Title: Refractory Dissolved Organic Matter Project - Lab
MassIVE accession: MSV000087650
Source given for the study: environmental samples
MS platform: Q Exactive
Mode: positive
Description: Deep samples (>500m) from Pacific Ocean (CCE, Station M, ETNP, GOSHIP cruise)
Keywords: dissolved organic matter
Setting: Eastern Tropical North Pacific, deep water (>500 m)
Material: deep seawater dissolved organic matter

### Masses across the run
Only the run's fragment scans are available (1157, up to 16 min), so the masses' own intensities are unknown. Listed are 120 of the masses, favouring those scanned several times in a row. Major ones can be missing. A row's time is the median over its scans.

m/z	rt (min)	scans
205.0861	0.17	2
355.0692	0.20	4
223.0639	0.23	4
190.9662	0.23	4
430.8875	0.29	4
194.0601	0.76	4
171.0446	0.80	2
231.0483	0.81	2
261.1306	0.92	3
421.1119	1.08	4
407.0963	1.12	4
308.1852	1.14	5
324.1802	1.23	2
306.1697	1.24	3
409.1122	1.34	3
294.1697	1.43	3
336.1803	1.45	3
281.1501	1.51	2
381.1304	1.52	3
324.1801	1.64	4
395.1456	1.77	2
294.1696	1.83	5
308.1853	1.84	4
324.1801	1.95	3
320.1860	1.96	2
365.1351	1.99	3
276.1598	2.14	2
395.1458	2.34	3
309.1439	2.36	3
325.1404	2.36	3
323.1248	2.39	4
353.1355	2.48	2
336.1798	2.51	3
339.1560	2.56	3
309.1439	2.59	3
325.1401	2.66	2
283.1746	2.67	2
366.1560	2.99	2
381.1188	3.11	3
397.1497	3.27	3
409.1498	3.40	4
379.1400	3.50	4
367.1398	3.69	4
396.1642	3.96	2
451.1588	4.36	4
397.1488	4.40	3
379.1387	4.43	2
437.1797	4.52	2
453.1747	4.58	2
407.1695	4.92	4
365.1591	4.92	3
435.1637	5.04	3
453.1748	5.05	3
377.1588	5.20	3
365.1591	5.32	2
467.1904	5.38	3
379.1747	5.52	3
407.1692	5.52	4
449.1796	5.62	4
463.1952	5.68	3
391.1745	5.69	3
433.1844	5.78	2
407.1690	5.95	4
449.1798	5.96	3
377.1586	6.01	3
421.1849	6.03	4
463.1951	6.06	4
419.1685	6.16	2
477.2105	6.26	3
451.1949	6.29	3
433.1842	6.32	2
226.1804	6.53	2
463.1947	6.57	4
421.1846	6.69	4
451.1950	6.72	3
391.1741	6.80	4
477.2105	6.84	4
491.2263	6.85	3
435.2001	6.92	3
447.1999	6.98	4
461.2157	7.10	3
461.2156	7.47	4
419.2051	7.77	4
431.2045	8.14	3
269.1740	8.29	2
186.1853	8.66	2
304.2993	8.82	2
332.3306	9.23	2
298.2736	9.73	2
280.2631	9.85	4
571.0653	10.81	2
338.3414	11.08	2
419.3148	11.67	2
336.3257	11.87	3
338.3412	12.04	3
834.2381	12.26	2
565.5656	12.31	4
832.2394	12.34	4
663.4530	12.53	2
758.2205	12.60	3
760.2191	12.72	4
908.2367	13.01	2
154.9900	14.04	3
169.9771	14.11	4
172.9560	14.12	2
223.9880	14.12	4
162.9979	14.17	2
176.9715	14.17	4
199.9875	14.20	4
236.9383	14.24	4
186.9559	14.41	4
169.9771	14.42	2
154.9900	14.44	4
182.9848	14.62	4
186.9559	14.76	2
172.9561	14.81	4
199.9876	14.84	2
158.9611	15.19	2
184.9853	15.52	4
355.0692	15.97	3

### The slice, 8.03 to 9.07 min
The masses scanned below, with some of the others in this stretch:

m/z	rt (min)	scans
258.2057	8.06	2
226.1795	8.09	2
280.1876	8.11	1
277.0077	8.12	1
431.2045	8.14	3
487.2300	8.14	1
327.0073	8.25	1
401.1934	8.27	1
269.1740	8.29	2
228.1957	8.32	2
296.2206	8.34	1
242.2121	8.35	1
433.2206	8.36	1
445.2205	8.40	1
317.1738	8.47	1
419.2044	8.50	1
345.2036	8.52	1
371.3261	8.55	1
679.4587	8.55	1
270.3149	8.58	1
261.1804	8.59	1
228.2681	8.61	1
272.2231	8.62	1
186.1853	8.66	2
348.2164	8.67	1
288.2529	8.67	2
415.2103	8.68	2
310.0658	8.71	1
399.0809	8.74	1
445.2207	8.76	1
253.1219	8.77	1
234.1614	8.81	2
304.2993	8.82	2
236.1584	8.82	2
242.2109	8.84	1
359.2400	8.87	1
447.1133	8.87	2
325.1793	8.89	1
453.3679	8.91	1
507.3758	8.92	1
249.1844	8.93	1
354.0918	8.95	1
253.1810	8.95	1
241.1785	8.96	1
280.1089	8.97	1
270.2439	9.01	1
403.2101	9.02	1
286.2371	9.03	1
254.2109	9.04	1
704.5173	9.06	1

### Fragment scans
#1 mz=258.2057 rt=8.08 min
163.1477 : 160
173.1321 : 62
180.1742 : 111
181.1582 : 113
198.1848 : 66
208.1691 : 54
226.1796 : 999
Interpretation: C14H28NO3+; most likely C14H27NO3 as [M+H]+. No structure assigned. Estimated probability 0.97. Likely class: Fatty Acyls.
Peak formulas, by exact mass: 163.1477 C12H19+ | 173.1321 C13H17+ | 180.1742 C12H22N+ | 181.1582 C12H21O+ | 198.1848 C12H24NO+ | 208.1691 C13H22NO+ | 226.1796 C13H24NO2+
Possible structures for C14H27NO3 [M+H]+ (probability): COC(=O)CCCCCCCCCCCC(N)=O (in silico) 0.09 | 14-amino-14-oxotetradecanoic acid, NC(=O)CCCCCCCCCCCCC(=O)O (in silico) 0.03 | other 0.88

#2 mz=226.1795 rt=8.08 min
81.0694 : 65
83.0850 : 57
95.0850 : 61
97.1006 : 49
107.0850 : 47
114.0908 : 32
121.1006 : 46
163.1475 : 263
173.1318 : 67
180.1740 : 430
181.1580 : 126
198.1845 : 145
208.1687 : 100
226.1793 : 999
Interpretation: The ion is C13H24NO2+. Estimated probability 1.00.
Peak formulas, by exact mass: 81.0694 C6H9+ | 83.0850 C6H11+ | 95.0850 C7H11+ | 97.1006 C7H13+ | 107.0850 C8H11+ | 114.0908 C6H12NO+ | 121.1006 C9H13+ | 163.1475 C12H19+ | 173.1318 C13H17+ | 180.1740 C12H22N+ | 181.1580 C12H21O+ | 198.1845 C12H24NO+ | 208.1687 C13H22NO+ | 226.1793 precursor

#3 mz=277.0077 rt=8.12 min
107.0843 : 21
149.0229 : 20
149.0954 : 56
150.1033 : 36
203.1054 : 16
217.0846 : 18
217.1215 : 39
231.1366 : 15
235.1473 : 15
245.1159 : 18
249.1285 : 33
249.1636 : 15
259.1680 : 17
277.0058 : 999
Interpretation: No confident formula. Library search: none.

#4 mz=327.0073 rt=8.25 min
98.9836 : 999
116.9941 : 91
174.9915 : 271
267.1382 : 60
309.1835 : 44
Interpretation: C9H19Cl3O4P+; most likely C9H18Cl3O4P as [M+H]+. No structure assigned. Estimated probability 0.71.

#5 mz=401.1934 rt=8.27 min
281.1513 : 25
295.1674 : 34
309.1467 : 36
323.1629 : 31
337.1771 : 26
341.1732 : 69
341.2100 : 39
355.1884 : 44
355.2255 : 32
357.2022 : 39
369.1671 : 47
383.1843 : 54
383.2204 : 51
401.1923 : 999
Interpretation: Likely metal adduct ion. Estimated probability 0.54.

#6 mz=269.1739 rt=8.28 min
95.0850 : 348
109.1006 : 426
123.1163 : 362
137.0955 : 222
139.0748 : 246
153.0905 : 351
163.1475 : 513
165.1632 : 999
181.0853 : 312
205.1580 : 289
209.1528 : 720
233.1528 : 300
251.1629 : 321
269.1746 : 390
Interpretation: The ion is C15H25O4+. Estimated probability 0.99.
Peak formulas, by exact mass: 95.0850 C7H11+ | 109.1006 C8H13+ | 123.1163 C9H15+ | 137.0955 C9H13O+ | 139.0748 C8H11O2+ | 153.0905 C9H13O2+ | 163.1475 C12H19+ | 165.1632 C12H21+ | 181.0853 C10H13O3+ | 205.1580 C14H21O+ | 209.1528 C13H21O2+ | 233.1528 C15H21O2+ | 251.1629 C15H23O3+ | 269.1746 precursor

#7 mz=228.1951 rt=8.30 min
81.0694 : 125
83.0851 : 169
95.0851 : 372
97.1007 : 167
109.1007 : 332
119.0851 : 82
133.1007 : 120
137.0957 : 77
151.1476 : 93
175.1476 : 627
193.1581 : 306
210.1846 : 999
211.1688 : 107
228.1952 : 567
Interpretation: The ion is C13H26NO2+. Estimated probability 1.00.
Peak formulas, by exact mass: 81.0694 C6H9+ | 83.0851 C6H11+ | 95.0851 C7H11+ | 97.1007 C7H13+ | 109.1007 C8H13+ | 119.0851 C9H11+ | 133.1007 C10H13+ | 151.1476 C11H19+ | 175.1476 C13H19+ | 193.1581 C13H21O+ | 210.1846 C13H24NO+ | 211.1688 C13H23O2+ | 228.1952 precursor

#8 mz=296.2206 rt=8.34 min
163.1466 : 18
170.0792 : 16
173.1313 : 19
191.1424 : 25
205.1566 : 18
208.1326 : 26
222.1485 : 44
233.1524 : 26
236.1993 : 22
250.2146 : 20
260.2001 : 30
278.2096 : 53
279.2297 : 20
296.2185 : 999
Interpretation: Mass differences fit H2O to 278.2096, 2 H2O to 260.2001, CH2O2 to 250.2146, C2H4O2 to 236.1993. Tentative formulas, best first: C17H30NO3+ 0.94. Top candidate: [M+H]+ of C17H29NO3. Under C17H30NO3+: assigned product ions: 278.2096 C17H28NO2+, 260.2001 C17H26NO+, 250.2146 C16H28NO+, 236.1993 C15H26NO+, 233.1524 C15H21O2+, 222.1485 C13H20NO2+, 208.1326 C12H18NO2+, 191.1424 C13H19O+, 163.1466 C12H19+. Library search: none.

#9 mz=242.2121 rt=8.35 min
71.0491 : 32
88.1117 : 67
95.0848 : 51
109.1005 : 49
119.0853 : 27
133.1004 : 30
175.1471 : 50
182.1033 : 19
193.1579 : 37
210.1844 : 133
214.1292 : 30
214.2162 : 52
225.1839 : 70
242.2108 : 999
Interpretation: Tentative composition C14H28NO2+. This scan alone may not settle the call. Estimated probability 0.83.
Peak formulas, by exact mass: 71.0491 C4H7O+ | 88.1117 C5H14N+ | 95.0848 C7H11+ | 109.1005 C8H13+ | 119.0853 C9H11+ | 133.1004 C10H13+ | 175.1471 C13H19+ | 193.1579 C13H21O+ | 210.1844 C13H24NO+ | 214.2162 C13H28NO+ | 225.1839 C14H25O2+ | 242.2108 precursor
Possible structures for C14H27NO2 [M+H]+ (probability): methyl (Z)-13-aminotridec-8-enoate, COC(=O)CCCCCCC=CCCCCN 0.12 | other 0.88

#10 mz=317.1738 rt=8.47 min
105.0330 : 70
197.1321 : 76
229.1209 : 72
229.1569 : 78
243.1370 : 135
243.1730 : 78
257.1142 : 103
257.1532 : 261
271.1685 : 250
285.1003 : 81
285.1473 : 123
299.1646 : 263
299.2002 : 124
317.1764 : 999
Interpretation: Mass differences fit CH4O to 285.1473, CH2O2 to 271.1685, C2H4O2 to 257.1532, C2H2O3 to 243.1730. No confident formula. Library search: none.

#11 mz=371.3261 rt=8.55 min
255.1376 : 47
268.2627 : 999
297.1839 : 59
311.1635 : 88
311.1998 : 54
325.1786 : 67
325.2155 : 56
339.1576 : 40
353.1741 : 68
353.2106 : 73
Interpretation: The ion is C21H43N2O3+. This scan alone may not settle the call. Estimated probability 0.97.
Peak formulas, by exact mass: 268.2627 C17H34NO+

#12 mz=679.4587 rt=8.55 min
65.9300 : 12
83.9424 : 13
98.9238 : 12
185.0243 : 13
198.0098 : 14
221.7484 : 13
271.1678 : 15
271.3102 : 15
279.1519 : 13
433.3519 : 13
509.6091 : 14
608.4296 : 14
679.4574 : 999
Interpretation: The ion is C33H68NaO12+. This ion alone may not settle the call.

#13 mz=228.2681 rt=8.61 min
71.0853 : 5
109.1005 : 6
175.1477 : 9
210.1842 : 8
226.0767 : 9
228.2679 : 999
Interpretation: Tentative composition C15H34N+.

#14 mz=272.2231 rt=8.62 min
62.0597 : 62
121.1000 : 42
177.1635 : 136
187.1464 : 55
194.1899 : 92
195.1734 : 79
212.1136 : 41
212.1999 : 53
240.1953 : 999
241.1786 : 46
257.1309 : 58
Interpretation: C15H30NO3+; most likely C15H29NO3 as [M+H]+. No structure assigned. Estimated probability 0.86.
Peak formulas, by exact mass: 62.0597 C2H8NO+ | 121.1000 C9H13+ | 177.1635 C13H21+ | 194.1899 C13H24N+ | 195.1734 C13H23O+ | 212.1999 C13H26NO+ | 240.1953 C14H26NO2+ | 241.1786 C14H25O3+

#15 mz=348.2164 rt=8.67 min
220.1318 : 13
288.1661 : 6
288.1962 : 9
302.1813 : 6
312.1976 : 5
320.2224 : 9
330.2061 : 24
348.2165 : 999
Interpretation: The ion is C20H30NO4+. Estimated probability 0.99.
Peak formulas, by exact mass: 220.1318 C13H18NO2+ | 330.2061 C20H28NO3+ | 348.2165 precursor

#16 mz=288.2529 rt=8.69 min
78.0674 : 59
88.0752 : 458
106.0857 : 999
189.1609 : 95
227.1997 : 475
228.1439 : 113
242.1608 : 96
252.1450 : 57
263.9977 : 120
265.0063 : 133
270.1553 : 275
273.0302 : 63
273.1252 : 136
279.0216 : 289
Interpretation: Tentatively Lauryl diethanolamide, CCCCCCCCCCCC(=O)N(CCO)CCO or a related isomer (C16H33NO3, [M+H]+). Estimated probability 0.56. Likely class: Fatty Acyls.
Peak formulas, by exact mass: 88.0752 C4H10NO+ | 106.0857 C4H12NO2+ | 227.1997 C14H27O2+

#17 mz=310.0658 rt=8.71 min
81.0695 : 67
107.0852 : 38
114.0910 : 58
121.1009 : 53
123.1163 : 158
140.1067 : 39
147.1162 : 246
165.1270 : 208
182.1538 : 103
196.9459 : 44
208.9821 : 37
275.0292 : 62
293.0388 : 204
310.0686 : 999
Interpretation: Mass differences fit NH3 to 293.0388, H2O + NH3 to 275.0292. Tentative formulas, best first: C15H17ClNO2S+ 0.75; C14H17NO3PS+ 0.21. Under C15H17ClNO2S+: assigned ions: 293.0388 C15H14ClO2S+, 275.0292 C15H12ClOS+, 208.9821 C10H6ClOS+, 147.1162 C11H15+, 140.1067 C8H14NO+, 123.1163 C9H15+, 121.1009 C9H13+, 114.0910 C6H12NO+, 107.0852 C8H11+, 81.0695 C6H9+. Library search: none.

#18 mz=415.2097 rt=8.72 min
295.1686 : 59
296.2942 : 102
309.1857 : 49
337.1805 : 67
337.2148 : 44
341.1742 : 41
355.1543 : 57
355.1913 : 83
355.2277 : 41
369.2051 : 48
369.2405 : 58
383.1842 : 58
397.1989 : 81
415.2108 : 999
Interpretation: Tentative composition C24H31O6+. Estimated probability 0.69.
Peak formulas, by exact mass: 295.1686 C20H23O2+ | 337.2148 C23H29O2+ | 341.1742 C21H25O4+ | 369.2051 C23H29O4+ | 383.1842 C23H27O5+ | 397.1989 C24H29O5+ | 415.2108 precursor
Possible structures for C24H30O6 [M+H]+ (probability): Eplerenone, COC(=O)C1CC2=CC(=O)CCC2(C)C23OC2CC2(C)C(CCC24CCC(=O)O4)C13 0.25 | other 0.75

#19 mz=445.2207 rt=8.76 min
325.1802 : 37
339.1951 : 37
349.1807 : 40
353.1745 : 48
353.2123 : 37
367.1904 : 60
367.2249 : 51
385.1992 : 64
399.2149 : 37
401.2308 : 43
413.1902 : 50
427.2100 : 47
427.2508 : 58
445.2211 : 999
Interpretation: The ion is C25H33O7+. Estimated probability 0.98.
Peak formulas, by exact mass: 339.1951 C22H27O3+ | 353.1745 C22H25O4+ | 367.1904 C23H27O4+ | 367.2249 C24H31O3+ | 385.1992 C23H29O5+ | 399.2149 C24H31O5+ | 401.2308 C24H33O5+ | 427.2100 C25H31O6+ | 445.2211 precursor

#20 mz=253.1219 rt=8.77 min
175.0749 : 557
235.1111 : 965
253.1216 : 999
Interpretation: C17H17O2+; most likely C17H16O2 as [M+H]+. No structure assigned. Estimated probability 0.99.
Peak formulas, by exact mass: 175.0749 C11H11O2+ | 235.1111 C17H15O+ | 253.1216 precursor

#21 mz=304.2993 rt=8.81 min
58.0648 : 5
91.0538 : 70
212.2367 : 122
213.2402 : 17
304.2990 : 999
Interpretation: [M]+ of C21H38N: Benzododecinium, CCCCCCCCCCCC[N+](C)(C)Cc1ccccc1, or an isomer much like it. Estimated probability 0.97. Likely class: Benzene and substituted derivatives.
Peak formulas, by exact mass: 58.0648 C3H8N+ | 91.0538 C7H7+ | 212.2367 C14H30N+ | 304.2990 precursor

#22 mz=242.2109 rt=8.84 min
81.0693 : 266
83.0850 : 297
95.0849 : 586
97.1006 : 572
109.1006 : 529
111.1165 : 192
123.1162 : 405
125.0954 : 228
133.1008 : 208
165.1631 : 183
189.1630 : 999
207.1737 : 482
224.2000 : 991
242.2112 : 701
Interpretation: The ion is C14H28NO2+. Estimated probability 1.00.
Peak formulas, by exact mass: 81.0693 C6H9+ | 83.0850 C6H11+ | 95.0849 C7H11+ | 97.1006 C7H13+ | 109.1006 C8H13+ | 111.1165 C8H15+ | 123.1162 C9H15+ | 125.0954 C8H13O+ | 133.1008 C10H13+ | 165.1631 C12H21+ | 189.1630 C14H21+ | 207.1737 C14H23O+ | 224.2000 C14H26NO+ | 242.2112 precursor

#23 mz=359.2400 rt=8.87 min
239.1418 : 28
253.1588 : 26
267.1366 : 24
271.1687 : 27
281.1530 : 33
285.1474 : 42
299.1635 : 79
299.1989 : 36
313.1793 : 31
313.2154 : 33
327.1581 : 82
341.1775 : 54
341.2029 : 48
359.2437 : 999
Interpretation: No confident formula. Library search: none.

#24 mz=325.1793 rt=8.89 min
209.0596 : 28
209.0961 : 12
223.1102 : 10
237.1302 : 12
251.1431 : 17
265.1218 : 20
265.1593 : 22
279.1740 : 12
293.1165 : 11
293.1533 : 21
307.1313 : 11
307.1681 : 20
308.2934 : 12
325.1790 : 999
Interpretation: The ion is C21H25O3+. Estimated probability 0.96.
Peak formulas, by exact mass: 209.0596 C14H9O2+ | 209.0961 C15H13O+ | 223.1102 C16H15O+ | 251.1431 C18H19O+ | 265.1218 C18H17O2+ | 279.1740 C20H23O+ | 293.1533 C20H21O2+ | 307.1681 C21H23O2+ | 325.1790 precursor

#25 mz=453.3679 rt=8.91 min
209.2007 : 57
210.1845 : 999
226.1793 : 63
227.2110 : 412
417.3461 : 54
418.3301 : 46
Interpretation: Tentative composition C26H49N2O4+. Estimated probability 0.85.
Peak formulas, by exact mass: 209.2007 C13H25N2+ | 210.1845 C13H24NO+ | 226.1793 C13H24NO2+ | 227.2110 C13H27N2O+ | 417.3461 C26H45N2O2+ | 418.3301 C26H44NO3+

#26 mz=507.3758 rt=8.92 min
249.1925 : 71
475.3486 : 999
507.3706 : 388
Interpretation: C27H52N2NaO5+; most likely C27H52N2O5 as [M+Na]+. No structure assigned. Estimated probability 0.77.
Peak formulas, by exact mass: 249.1925 C13H26N2NaO+ | 475.3486 C26H48N2NaO4+ | 507.3706 precursor

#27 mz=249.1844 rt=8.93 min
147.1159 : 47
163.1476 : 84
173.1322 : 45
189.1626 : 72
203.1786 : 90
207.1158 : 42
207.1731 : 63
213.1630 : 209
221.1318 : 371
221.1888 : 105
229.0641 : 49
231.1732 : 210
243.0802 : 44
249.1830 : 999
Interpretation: The ion is C16H25O2+. Estimated probability 0.99.
Peak formulas, by exact mass: 147.1159 C11H15+ | 163.1476 C12H19+ | 173.1322 C13H17+ | 189.1626 C14H21+ | 203.1786 C15H23+ | 207.1731 C14H23O+ | 213.1630 C16H21+ | 221.1888 C15H25O+ | 231.1732 C16H23O+ | 249.1830 precursor

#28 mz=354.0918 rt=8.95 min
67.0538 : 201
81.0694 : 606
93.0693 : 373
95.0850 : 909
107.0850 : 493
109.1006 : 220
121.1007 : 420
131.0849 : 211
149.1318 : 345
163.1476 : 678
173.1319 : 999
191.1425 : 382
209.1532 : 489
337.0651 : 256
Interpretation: Mass differences fit NH3 to 337.0651. By mass alone: 149.1318 C11H17+, 131.0849 C10H11+, 121.1007 C9H13+, 109.1006 C8H13+, 107.0850 C8H11+, 95.0850 C7H11+, 93.0693 C7H9+, 81.0694 C6H9+, 67.0538 C5H7+. Tentative formulas, best first: C17H21ClNO3S+ 0.33. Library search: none.

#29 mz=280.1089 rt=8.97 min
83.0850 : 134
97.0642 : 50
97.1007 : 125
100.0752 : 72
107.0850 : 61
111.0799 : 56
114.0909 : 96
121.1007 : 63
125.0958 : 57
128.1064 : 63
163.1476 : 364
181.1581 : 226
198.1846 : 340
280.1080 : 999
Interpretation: By mass alone: 163.1476 C12H19+, 128.1064 C7H14NO+, 125.0958 C8H13O+, 121.1007 C9H13+, 114.0909 C6H12NO+, 111.0799 C7H11O+, 107.0850 C8H11+, 100.0752 C5H10NO+, 97.1007 C7H13+, 97.0642 C6H9O+, 83.0850 C6H11+. No confident formula. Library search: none.

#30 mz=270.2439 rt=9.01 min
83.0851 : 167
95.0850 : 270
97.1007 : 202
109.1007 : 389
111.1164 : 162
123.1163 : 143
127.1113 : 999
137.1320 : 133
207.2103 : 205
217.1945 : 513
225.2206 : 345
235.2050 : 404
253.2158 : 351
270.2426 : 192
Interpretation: The ion is C16H32NO2+. Estimated probability 0.99.
Peak formulas, by exact mass: 83.0851 C6H11+ | 95.0850 C7H11+ | 97.1007 C7H13+ | 109.1007 C8H13+ | 111.1164 C8H15+ | 123.1163 C9H15+ | 127.1113 C8H15O+ | 137.1320 C10H17+ | 207.2103 C15H27+ | 217.1945 C16H25+ | 225.2206 C15H29O+ | 235.2050 C16H27O+ | 253.2158 C16H29O2+ | 270.2426 precursor

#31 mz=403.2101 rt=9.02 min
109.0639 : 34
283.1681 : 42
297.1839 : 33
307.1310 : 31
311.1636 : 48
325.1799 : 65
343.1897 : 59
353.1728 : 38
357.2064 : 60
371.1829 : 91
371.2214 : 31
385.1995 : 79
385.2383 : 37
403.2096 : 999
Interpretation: The ion is C23H31O6+. Estimated probability 0.99.
Peak formulas, by exact mass: 109.0639 C7H9O+ | 283.1681 C19H23O2+ | 297.1839 C20H25O2+ | 307.1310 C20H19O3+ | 311.1636 C20H23O3+ | 325.1799 C21H25O3+ | 343.1897 C21H27O4+ | 353.1728 C22H25O4+ | 371.1829 C22H27O5+ | 385.1995 C23H29O5+ | 403.2096 precursor

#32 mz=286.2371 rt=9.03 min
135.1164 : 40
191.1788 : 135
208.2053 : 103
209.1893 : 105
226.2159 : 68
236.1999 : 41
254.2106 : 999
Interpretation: C16H32NO3+; most likely C16H31NO3 as [M+H]+. No structure assigned. Estimated probability 0.98.
Peak formulas, by exact mass: 135.1164 C10H15+ | 191.1788 C14H23+ | 208.2053 C14H26N+ | 209.1893 C14H25O+ | 226.2159 C14H28NO+ | 236.1999 C15H26NO+ | 254.2106 C15H28NO2+

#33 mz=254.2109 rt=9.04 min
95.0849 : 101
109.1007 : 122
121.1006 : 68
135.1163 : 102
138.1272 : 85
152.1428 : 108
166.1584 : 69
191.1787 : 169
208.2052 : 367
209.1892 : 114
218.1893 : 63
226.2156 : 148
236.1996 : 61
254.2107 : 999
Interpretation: The ion is C15H28NO2+. Estimated probability 0.99.
Peak formulas, by exact mass: 95.0849 C7H11+ | 109.1007 C8H13+ | 121.1006 C9H13+ | 135.1163 C10H15+ | 138.1272 C9H16N+ | 152.1428 C10H18N+ | 166.1584 C11H20N+ | 191.1787 C14H23+ | 208.2052 C14H26N+ | 209.1892 C14H25O+ | 218.1893 C15H24N+ | 226.2156 C14H28NO+ | 236.1996 C15H26NO+ | 254.2107 precursor

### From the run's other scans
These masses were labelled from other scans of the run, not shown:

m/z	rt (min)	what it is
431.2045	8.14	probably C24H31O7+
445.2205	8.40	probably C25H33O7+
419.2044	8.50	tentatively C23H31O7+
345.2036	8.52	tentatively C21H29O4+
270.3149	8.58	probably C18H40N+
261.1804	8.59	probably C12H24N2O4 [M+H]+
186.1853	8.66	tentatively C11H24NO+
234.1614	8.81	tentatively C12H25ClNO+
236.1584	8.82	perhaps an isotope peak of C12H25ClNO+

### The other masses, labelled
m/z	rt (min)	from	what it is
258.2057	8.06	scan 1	probably C14H27NO3 [M+H]+
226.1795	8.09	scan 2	C13H24NO2+
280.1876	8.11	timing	probably [M+Na]+ of the molecule that gives 258.2057 (C14H27NO3)
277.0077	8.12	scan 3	not assigned
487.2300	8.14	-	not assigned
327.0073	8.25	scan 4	probably C9H18Cl3O4P [M+H]+
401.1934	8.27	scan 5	probably a metal adduct ion
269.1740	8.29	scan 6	C15H25O4+
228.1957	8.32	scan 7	C13H26NO2+
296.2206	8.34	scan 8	not assigned
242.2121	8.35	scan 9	tentatively C14H28NO2+
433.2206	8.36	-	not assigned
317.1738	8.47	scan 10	not assigned
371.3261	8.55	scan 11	probably C21H43N2O3+
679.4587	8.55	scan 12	probably C33H68NaO12+
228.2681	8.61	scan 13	tentatively C15H34N+
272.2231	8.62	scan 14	probably C15H29NO3 [M+H]+
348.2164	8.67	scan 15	C20H30NO4+
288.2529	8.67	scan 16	tentatively Lauryl diethanolamide or an isomer, C16H33NO3 [M+H]+, usually a lab contaminant
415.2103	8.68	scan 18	tentatively C24H31O6+
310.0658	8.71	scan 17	not assigned
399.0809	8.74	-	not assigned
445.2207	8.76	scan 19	C25H33O7+
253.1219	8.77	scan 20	probably C17H16O2 [M+H]+
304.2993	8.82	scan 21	Benzododecinium or an isomer, C21H38N [M]+, usually a lab contaminant
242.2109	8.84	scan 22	C14H28NO2+
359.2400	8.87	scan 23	not assigned
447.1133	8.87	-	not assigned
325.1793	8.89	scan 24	C21H25O3+
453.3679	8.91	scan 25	tentatively C26H49N2O4+
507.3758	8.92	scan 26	probably C27H52N2O5 [M+Na]+
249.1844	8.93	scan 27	C16H25O2+
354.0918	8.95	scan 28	not assigned
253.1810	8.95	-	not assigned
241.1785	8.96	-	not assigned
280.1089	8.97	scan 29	not assigned
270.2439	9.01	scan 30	C16H32NO2+
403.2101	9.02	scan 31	C23H31O6+
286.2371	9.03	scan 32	probably C16H31NO3 [M+H]+
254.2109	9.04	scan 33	C15H28NO2+
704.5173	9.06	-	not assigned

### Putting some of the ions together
- At 8.06 min, 2 masses probably come from one molecule, C14H27NO3: 258.2057 [M+H]+ and 280.1876 [M+Na]+.